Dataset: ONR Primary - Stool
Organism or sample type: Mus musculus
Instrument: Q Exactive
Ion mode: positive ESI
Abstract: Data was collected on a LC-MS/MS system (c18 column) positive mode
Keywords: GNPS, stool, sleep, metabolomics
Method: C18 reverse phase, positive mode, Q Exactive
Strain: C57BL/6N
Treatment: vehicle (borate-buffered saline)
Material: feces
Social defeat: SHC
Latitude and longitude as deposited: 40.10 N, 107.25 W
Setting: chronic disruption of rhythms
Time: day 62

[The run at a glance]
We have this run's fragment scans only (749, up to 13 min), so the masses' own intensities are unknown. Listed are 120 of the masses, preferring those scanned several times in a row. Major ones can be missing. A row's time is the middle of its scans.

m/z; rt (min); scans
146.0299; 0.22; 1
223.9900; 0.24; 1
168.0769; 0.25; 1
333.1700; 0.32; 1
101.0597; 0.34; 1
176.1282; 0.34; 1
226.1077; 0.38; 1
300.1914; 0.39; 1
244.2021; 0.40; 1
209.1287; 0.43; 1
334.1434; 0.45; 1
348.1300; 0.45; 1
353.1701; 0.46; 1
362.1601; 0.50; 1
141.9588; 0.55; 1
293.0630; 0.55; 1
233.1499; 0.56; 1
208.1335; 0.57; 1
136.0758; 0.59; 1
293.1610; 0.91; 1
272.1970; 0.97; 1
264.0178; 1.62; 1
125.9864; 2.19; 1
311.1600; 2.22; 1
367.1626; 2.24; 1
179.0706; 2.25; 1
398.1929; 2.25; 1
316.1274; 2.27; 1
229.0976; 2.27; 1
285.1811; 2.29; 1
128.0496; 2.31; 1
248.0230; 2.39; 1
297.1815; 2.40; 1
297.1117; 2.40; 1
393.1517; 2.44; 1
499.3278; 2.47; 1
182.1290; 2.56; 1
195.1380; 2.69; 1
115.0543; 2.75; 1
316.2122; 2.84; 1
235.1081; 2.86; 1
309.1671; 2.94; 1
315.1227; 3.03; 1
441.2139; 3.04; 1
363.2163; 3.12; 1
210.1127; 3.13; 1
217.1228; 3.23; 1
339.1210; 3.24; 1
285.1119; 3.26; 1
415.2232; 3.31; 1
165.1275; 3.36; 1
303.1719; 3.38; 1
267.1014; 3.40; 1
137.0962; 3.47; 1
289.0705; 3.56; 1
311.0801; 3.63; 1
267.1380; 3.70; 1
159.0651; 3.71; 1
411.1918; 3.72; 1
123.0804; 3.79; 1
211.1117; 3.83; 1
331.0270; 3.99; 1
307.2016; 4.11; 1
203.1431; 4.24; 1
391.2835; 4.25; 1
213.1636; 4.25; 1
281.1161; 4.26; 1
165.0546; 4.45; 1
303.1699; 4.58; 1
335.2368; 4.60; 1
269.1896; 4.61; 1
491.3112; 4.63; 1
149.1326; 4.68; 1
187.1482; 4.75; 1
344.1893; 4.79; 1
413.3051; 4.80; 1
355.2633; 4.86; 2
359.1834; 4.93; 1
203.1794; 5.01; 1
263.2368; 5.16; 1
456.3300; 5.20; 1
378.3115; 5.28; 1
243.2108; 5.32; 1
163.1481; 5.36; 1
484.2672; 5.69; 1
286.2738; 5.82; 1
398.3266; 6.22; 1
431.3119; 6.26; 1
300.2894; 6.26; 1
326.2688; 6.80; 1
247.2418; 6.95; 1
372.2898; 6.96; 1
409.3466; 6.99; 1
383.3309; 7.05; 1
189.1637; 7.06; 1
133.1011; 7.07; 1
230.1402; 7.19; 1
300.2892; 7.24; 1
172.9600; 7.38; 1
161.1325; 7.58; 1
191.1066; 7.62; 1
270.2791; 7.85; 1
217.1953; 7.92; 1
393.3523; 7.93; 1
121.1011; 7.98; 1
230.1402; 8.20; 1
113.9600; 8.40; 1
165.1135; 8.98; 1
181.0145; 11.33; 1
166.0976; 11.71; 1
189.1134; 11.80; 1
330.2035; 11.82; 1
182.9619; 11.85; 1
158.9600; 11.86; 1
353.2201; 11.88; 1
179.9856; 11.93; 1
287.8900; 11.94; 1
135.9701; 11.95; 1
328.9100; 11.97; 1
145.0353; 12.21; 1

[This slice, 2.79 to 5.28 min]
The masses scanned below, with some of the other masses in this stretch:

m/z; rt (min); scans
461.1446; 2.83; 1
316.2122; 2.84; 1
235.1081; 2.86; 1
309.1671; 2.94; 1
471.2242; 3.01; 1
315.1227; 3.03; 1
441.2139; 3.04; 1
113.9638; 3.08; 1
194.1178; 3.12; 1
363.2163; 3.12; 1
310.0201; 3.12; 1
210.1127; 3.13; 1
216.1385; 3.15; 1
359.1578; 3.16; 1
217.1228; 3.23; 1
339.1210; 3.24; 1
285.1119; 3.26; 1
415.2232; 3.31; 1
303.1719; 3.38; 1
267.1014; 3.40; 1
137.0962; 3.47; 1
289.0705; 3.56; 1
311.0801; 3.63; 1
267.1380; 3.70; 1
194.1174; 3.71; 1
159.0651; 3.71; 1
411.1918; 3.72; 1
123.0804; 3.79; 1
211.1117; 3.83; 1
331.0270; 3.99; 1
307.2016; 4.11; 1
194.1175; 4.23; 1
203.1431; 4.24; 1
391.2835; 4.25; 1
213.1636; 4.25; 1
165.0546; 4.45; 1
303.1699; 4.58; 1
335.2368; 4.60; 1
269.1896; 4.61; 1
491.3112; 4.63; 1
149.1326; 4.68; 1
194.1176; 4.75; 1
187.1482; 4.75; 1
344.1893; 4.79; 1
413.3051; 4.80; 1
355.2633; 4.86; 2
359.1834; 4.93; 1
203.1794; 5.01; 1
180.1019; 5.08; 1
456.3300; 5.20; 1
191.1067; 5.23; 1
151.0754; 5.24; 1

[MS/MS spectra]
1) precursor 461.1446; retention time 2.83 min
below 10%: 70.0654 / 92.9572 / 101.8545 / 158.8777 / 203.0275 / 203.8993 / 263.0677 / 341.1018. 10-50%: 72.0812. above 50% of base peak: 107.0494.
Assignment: Low-mass fragments fit 107.0494 C7H7O+, 72.0812 C4H10N+. No confident formula. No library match.

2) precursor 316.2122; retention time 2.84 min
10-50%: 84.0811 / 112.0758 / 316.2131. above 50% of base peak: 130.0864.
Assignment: C16H30NO5+; most likely C16H29NO5 as [M+H]+. No structure assigned. (p = 0.73).
Peak assignments: 316.2131 C16H30NO5+ (precursor) | 130.0864 C6H12NO2+ (loss of C10H18O3) | 112.0758 C6H10NO+ | 84.0811 C5H10N+

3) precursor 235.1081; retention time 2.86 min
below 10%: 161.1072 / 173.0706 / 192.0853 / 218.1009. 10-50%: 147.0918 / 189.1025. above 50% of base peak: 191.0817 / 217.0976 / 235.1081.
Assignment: [M+H]+ of C12H14N2O3; best candidate, uncertain: 4-(2-hydroxyethyl)-6,7-dimethyl-1H-quinoxaline-2,3-dione, Cc1cc2[nH]c(=O)c(=O)n(CCO)c2cc1C. (p = 0.56).
Peak assignments: 235.1081 C12H15N2O3+ (precursor) | 217.0976 C12H13N2O2+ (loss of H2O) | 191.0817 C10H11N2O2+ (loss of C2H4O) | 189.1025 C11H13N2O+ (loss of CH2O2) | 173.0706 C10H9N2O+ (loss of C2H6O2) | 161.1072 C10H13N2+ (loss of C2H2O3) | 147.0918 C9H11N2+ (loss of C3H4O3)
Structure candidates for C12H14N2O3 [M+H]+, most likely first: 4-(2-hydroxyethyl)-6,7-dimethyl-1H-quinoxaline-2,3-dione, Cc1cc2[nH]c(=O)c(=O)n(CCO)c2cc1C (56%) | something else (44%)

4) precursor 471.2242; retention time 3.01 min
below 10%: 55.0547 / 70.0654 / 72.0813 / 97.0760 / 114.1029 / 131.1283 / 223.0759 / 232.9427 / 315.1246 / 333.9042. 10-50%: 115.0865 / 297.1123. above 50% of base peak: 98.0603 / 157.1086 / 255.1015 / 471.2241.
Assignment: Ion formula probably C24H31N4O6+. Another ion of the same compound would help confirm this. (p = 0.53).
Peak assignments: 471.2241 C24H31N4O6+ (precursor) | 315.1246 C21H17NO2+• | 297.1123 C18H17O4+ (loss of C6H14N4O2) | 255.1015 C16H15O3+ | 223.0759 C15H11O2+ | 157.1086 C6H13N4O+ | 131.1283 C5H15N4+ | 115.0865 C5H11N2O+ | 114.1029 C5H12N3+ | 98.0603 C5H8NO+ | 97.0760 C5H9N2+ | 72.0813 C4H10N+ | 70.0654 C4H8N+ | 55.0547 C4H7+

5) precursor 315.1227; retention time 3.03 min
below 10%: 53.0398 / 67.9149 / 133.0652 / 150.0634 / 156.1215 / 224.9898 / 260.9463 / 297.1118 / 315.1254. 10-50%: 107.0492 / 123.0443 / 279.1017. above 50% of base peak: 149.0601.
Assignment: C18H19O5+; most likely C18H18O5 as [M+H]+. No structure assigned. (p = 0.98). Class: Furanoid lignans.
Peak assignments: 315.1254 C18H19O5+ (precursor) | 297.1118 C18H17O4+ (loss of H2O) | 279.1017 C18H15O3+ (loss of 2 H2O) | 149.0601 C9H9O2+ (loss of C9H10O3) | 133.0652 C9H9O+ (loss of C9H10O4) | 123.0443 C7H7O2+ (loss of C11H12O3) | 107.0492 C7H7O+
Structure candidates for C18H18O5 [M+H]+, most likely first: 4-Hydroxyenterolactone, O=C1OCC(Cc2cccc(O)c2)C1Cc1ccc(O)c(O)c1 (23%) | 4'-Hydroxyenterolactone, O=C1OCC(Cc2ccc(O)c(O)c2)C1Cc1cccc(O)c1 (20%) | 5-Hydroxyenterolactone, O=C1OCC(Cc2cccc(O)c2)C1Cc1cc(O)cc(O)c1 (6%) | 2'-Hydroxyenterolactone, O=C1OCC(Cc2cccc(O)c2O)C1Cc1cccc(O)c1 (5%) | something else (46%)

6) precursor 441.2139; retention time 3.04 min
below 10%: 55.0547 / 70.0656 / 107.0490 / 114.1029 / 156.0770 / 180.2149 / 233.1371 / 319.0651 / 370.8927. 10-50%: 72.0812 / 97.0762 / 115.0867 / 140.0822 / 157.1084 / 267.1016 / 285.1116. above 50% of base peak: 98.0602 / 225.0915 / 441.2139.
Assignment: C23H29N4O5+; most likely C23H28N4O5 as [M+H]+. No structure assigned. (p = 0.75).
Peak assignments: 441.2139 C23H29N4O5+ (precursor) | 285.1116 C17H17O4+ (loss of C6H12N4O) | 267.1016 C17H15O3+ (loss of C6H14N4O2) | 225.0915 C15H13O2+ | 157.1084 C6H13N4O+ | 140.0822 C6H10N3O+ | 115.0867 C5H11N2O+ | 114.1029 C5H12N3+ | 98.0602 C5H8NO+ | 97.0762 C5H9N2+ | 72.0812 C4H10N+ | 70.0656 C4H8N+ | 55.0547 C4H7+
Structure candidates for C23H28N4O5 [M+H]+, most likely first: N=C(N)NCCCCNC(=O)C1c2cc(CCC(=O)O)ccc2OC1c1ccc(O)cc1 (in silico) (13%) | N=C(N)NCCCCNC(=O)C1C(c2ccc(O)cc2)C(C(=O)O)C1c1ccc(O)cc1 (in silico) (3%) | something else (84%)

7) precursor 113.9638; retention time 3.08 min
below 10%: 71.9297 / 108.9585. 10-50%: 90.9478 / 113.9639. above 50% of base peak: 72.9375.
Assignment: Reads as iron adduct ion (FeC2H4NO+). (p = 0.97)

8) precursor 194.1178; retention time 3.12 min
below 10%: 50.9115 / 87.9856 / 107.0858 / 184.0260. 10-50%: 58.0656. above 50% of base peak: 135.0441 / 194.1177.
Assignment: The ion is C11H16NO2+. (p = 1.00).
Peak assignments: 194.1177 C11H16NO2+ (precursor) | 135.0441 C8H7O2+ (loss of C3H9N) | 58.0656 C3H8N+ (loss of C8H8O2)

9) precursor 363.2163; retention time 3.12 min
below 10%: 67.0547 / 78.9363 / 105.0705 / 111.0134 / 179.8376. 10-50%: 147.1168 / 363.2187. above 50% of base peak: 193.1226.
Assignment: C21H31O5+; most likely C21H30O5 as [M+H]+. No structure assigned. (p = 0.71).
Peak assignments: 363.2187 C21H31O5+ (precursor) | 193.1226 C12H17O2+ (loss of C9H14O3) | 147.1168 C11H15+ | 105.0705 C8H9+ | 67.0547 C5H7+

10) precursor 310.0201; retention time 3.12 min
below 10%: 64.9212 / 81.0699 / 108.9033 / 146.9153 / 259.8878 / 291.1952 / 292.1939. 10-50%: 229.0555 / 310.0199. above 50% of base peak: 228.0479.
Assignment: Ion formula probably C13H12NO4S2+. (p = 0.60).
Peak assignments: 310.0199 C13H12NO4S2+ (precursor) | 229.0555 C13H11NOS+• | 228.0479 C13H10NOS+ (loss of H2O3S)

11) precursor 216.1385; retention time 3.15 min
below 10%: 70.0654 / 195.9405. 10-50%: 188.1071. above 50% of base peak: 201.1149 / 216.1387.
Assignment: C14H18NO+; most likely C14H17NO as [M+H]+. No structure assigned. (p = 0.74).
Peak assignments: 216.1387 C14H18NO+ (precursor) | 201.1149 C13H15NO+• | 188.1071 C12H14NO+ (loss of C2H4)
Structure candidates for C14H17NO [M+H]+, most likely first: 6-[2-(3-methoxyphenyl)ethenyl]-2,3,4,5-tetrahydropyridine, COc1cccc(C=CC2=NCCCC2)c1 (5%) | 7-methoxy-9-methyl-1,2,3,4-tetrahydrocarbazole, COc1ccc2c3c(n(C)c2c1)CCCC3 (4%) | COc1cc2c3c(c1)c(C)c(C)n3CCC2 (3%) | something else (88%)

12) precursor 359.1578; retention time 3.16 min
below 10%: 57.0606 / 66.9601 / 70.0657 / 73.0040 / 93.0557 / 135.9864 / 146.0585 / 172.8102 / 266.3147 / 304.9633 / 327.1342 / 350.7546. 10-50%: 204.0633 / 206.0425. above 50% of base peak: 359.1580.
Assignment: C17H24N2NaO5+; most likely C17H24N2O5 as [M+Na]+. No structure assigned. (p = 0.78).
Peak assignments: 359.1580 C17H24N2NaO5+ (precursor) | 206.0425 C8H9NNaO4+ (loss of C9H15NO) | 204.0633 C9H11NNaO3+ (loss of C8H13NO2) | 146.0585 C7H9NNaO+ | 93.0557 C3H9O3+ | 70.0657 C4H8N+

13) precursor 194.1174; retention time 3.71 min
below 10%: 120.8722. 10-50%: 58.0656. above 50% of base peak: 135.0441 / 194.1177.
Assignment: C11H16NO2+; most likely C11H15NO2 as [M+H]+. No structure assigned. (p = 0.94).
Peak assignments: 194.1177 C11H16NO2+ (precursor) | 135.0441 C8H7O2+ (loss of C3H9N) | 58.0656 C3H8N+ (loss of C8H8O2)
Structure candidates for C11H15NO2 [M+H]+, most likely first: 1,3-Benzodioxolylbutanamine, CCC(N)Cc1ccc2c(c1)OCO2 (12%) | 3-[[ethyl(methyl)amino]methyl]benzoic acid, CCN(C)Cc1cccc(C(=O)O)c1 (6%) | CNC(C)Cc1cccc(C(=O)O)c1 (in silico) (4%) | something else (78%)

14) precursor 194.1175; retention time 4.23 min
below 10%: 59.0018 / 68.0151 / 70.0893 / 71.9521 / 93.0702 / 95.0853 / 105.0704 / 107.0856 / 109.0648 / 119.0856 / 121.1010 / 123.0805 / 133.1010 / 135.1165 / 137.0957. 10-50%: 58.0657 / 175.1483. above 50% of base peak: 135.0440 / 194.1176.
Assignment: The ion is C11H16NO2+. (p = 1.00).
Peak assignments: 194.1176 C11H16NO2+ (precursor) | 135.1165 C10H15+ (loss of CHNO2) | 135.0440 C8H7O2+ (loss of C3H9N) | 133.1010 C10H13+ (loss of CH3NO2) | 123.0805 C8H11O+ (loss of C3H5NO) | 121.1010 C9H13+ (loss of C2H3NO2) | 119.0856 C9H11+ (loss of C2H5NO2) | 109.0648 C7H9O+ (loss of C4H7NO) | 107.0856 C8H11+ (loss of C3H5NO2) | 93.0702 C7H9+ (loss of C4H7NO2) | 58.0657 C3H8N+ (loss of C8H8O2)

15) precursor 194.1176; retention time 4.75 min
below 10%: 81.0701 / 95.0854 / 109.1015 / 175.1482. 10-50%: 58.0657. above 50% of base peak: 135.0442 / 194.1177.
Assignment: The ion is C11H16NO2+. (p = 1.00).
Peak assignments: 194.1177 C11H16NO2+ (precursor) | 135.0442 C8H7O2+ (loss of C3H9N) | 58.0657 C3H8N+ (loss of C8H8O2)

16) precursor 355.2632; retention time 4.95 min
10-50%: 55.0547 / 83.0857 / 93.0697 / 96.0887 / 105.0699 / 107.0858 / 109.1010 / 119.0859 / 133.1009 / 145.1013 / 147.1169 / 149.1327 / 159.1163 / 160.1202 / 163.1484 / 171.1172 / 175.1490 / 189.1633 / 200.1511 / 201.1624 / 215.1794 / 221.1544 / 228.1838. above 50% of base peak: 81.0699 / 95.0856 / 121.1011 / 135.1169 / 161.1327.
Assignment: The ion is C24H35O2+. (p = 0.99).
Peak assignments: 221.1544 C14H21O2+ (loss of C10H14) | 215.1794 C16H23+ (loss of C8H12O2) | 189.1633 C14H21+ (loss of C10H14O2) | 175.1490 C13H19+ (loss of C11H16O2) | 171.1172 C13H15+ (loss of C11H20O2) | 163.1484 C12H19+ (loss of C12H16O2) | 161.1327 C12H17+ (loss of C12H18O2) | 159.1163 C12H15+ (loss of C12H20O2) | 149.1327 C11H17+ | 147.1169 C11H15+ | 145.1013 C11H13+ | 135.1169 C10H15+ | 133.1009 C10H13+ | 121.1011 C9H13+ | 119.0859 C9H11+ | 109.1010 C8H13+ | 107.0858 C8H11+ | 105.0699 C8H9+ | 95.0856 C7H11+ | 93.0697 C7H9+ | 83.0857 C6H11+ | 81.0699 C6H9+ | 55.0547 C4H7+

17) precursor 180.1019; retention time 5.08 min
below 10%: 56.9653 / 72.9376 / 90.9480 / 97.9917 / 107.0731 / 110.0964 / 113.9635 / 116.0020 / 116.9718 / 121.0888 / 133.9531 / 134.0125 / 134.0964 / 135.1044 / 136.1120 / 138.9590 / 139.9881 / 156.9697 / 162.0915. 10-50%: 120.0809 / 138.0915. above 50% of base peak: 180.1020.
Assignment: The ion is C10H14NO2+. (p = 0.99).
Peak assignments: 180.1020 C10H14NO2+ (precursor) | 162.0915 C10H12NO+ (loss of H2O) | 138.0915 C8H12NO+ (loss of C2H2O) | 136.1120 C9H14N+ (loss of CO2) | 134.0964 C9H12N+ (loss of CH2O2) | 121.0888 C8H11N+• | 120.0809 C8H10N+ (loss of C2H4O2) | 110.0964 C7H12N+ (loss of C3H2O2)

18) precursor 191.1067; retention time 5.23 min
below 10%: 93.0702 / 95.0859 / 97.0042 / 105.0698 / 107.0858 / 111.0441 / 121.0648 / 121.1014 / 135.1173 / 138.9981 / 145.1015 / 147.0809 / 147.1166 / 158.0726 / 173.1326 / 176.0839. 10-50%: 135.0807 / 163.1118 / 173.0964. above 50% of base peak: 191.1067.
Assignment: C12H15O2+; most likely C12H14O2 as [M+H]+. No structure assigned. (p = 0.90).
Peak assignments: 191.1067 C12H15O2+ (precursor) | 176.0839 C11H12O2+• | 173.0964 C12H13O+ (loss of H2O) | 163.1118 C11H15O+ (loss of CO) | 147.1166 C11H15+ (loss of CO2) | 147.0809 C10H11O+ (loss of C2H4O) | 145.1015 C11H13+ (loss of CH2O2) | 135.1173 C10H15+ (loss of C2O2) | 135.0807 C9H11O+ (loss of C3H4O) | 121.1014 C9H13+ (loss of C3H2O2) | 121.0648 C8H9O+ (loss of C4H6O) | 111.0441 C6H7O2+ (loss of C6H8) | 107.0858 C8H11+ (loss of C4H4O2) | 105.0698 C8H9+ (loss of C4H6O2) | 95.0859 C7H11+ (loss of C5H4O2) | 93.0702 C7H9+ (loss of C5H6O2)

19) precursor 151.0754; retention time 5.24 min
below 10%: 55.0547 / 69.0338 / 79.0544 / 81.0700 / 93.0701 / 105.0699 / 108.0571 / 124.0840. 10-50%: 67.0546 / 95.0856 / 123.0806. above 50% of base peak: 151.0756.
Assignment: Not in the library, but it fragments like 4-Methylcatechol (Cc1ccc(O)c(O)c1) offset by +26.0157 = +C2H2. So [M+H]+ of C9H10O2. Suggests C2H2 more (two carbons and a double bond). Treat the relationship as a lead only.
Peak assignments: 151.0756 C9H11O2+ (precursor) | 123.0806 C8H11O+ (loss of CO) | 105.0699 C8H9+ (loss of CH2O2) | 95.0856 C7H11+ (loss of C2O2) | 93.0701 C7H9+ (loss of C2H2O2) | 81.0700 C6H9+ (loss of C3H2O2) | 79.0544 C6H7+ (loss of C3H4O2) | 69.0338 C4H5O+ (loss of C5H6O) | 67.0546 C5H7+ (loss of C4H4O2) | 55.0547 C4H7+ (loss of C5H4O2)

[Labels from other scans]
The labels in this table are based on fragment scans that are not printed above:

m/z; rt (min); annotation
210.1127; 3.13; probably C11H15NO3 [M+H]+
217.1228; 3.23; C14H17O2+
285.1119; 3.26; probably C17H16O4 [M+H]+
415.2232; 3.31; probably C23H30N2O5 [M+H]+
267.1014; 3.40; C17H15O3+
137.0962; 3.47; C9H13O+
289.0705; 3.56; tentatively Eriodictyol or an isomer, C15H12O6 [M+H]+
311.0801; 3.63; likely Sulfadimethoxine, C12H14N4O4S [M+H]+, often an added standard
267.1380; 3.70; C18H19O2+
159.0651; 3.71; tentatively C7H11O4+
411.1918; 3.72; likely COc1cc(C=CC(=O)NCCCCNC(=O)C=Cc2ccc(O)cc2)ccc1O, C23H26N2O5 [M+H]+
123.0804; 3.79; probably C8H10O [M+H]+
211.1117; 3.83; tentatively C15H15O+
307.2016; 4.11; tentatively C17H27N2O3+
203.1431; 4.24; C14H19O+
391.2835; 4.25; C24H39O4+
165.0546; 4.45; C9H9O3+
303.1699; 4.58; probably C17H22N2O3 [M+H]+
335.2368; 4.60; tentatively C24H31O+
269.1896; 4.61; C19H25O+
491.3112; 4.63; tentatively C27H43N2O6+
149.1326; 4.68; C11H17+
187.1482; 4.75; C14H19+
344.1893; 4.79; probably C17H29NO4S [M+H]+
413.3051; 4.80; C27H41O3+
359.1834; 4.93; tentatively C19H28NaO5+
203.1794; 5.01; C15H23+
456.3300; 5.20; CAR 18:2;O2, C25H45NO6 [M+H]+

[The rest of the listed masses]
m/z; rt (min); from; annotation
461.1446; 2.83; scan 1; unassigned
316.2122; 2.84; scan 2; probably C16H29NO5 [M+H]+
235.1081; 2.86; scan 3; tentatively 4-(2-hydroxyethyl)-6,7-dimethyl-1H-quinoxaline-2,3-dione, C12H14N2O3 [M+H]+
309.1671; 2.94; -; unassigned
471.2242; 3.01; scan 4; tentatively C24H31N4O6+
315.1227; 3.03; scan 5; probably C18H18O5 [M+H]+
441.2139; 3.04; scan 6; probably C23H28N4O5 [M+H]+
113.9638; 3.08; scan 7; probably an iron adduct ion
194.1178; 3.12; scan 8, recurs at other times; C11H16NO2+ (perhaps background, or a peak's tail)
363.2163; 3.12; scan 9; probably C21H30O5 [M+H]+
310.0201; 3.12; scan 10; tentatively C13H12NO4S2+
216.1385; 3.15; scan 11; probably C14H17NO [M+H]+
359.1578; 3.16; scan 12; probably C17H24N2O5 [M+Na]+
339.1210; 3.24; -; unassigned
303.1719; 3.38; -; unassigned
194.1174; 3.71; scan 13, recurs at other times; probably C11H15NO2 [M+H]+ (perhaps background, or a peak's tail)
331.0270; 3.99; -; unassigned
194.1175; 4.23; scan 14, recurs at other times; C11H16NO2+ (perhaps background, or a peak's tail)
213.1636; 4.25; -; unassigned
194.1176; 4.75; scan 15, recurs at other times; C11H16NO2+ (perhaps background, or a peak's tail)
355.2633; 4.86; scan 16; C24H35O2+
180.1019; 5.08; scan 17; C10H14NO2+
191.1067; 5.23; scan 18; probably C12H14O2 [M+H]+
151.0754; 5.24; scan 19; probably C9H10O2 [M+H]+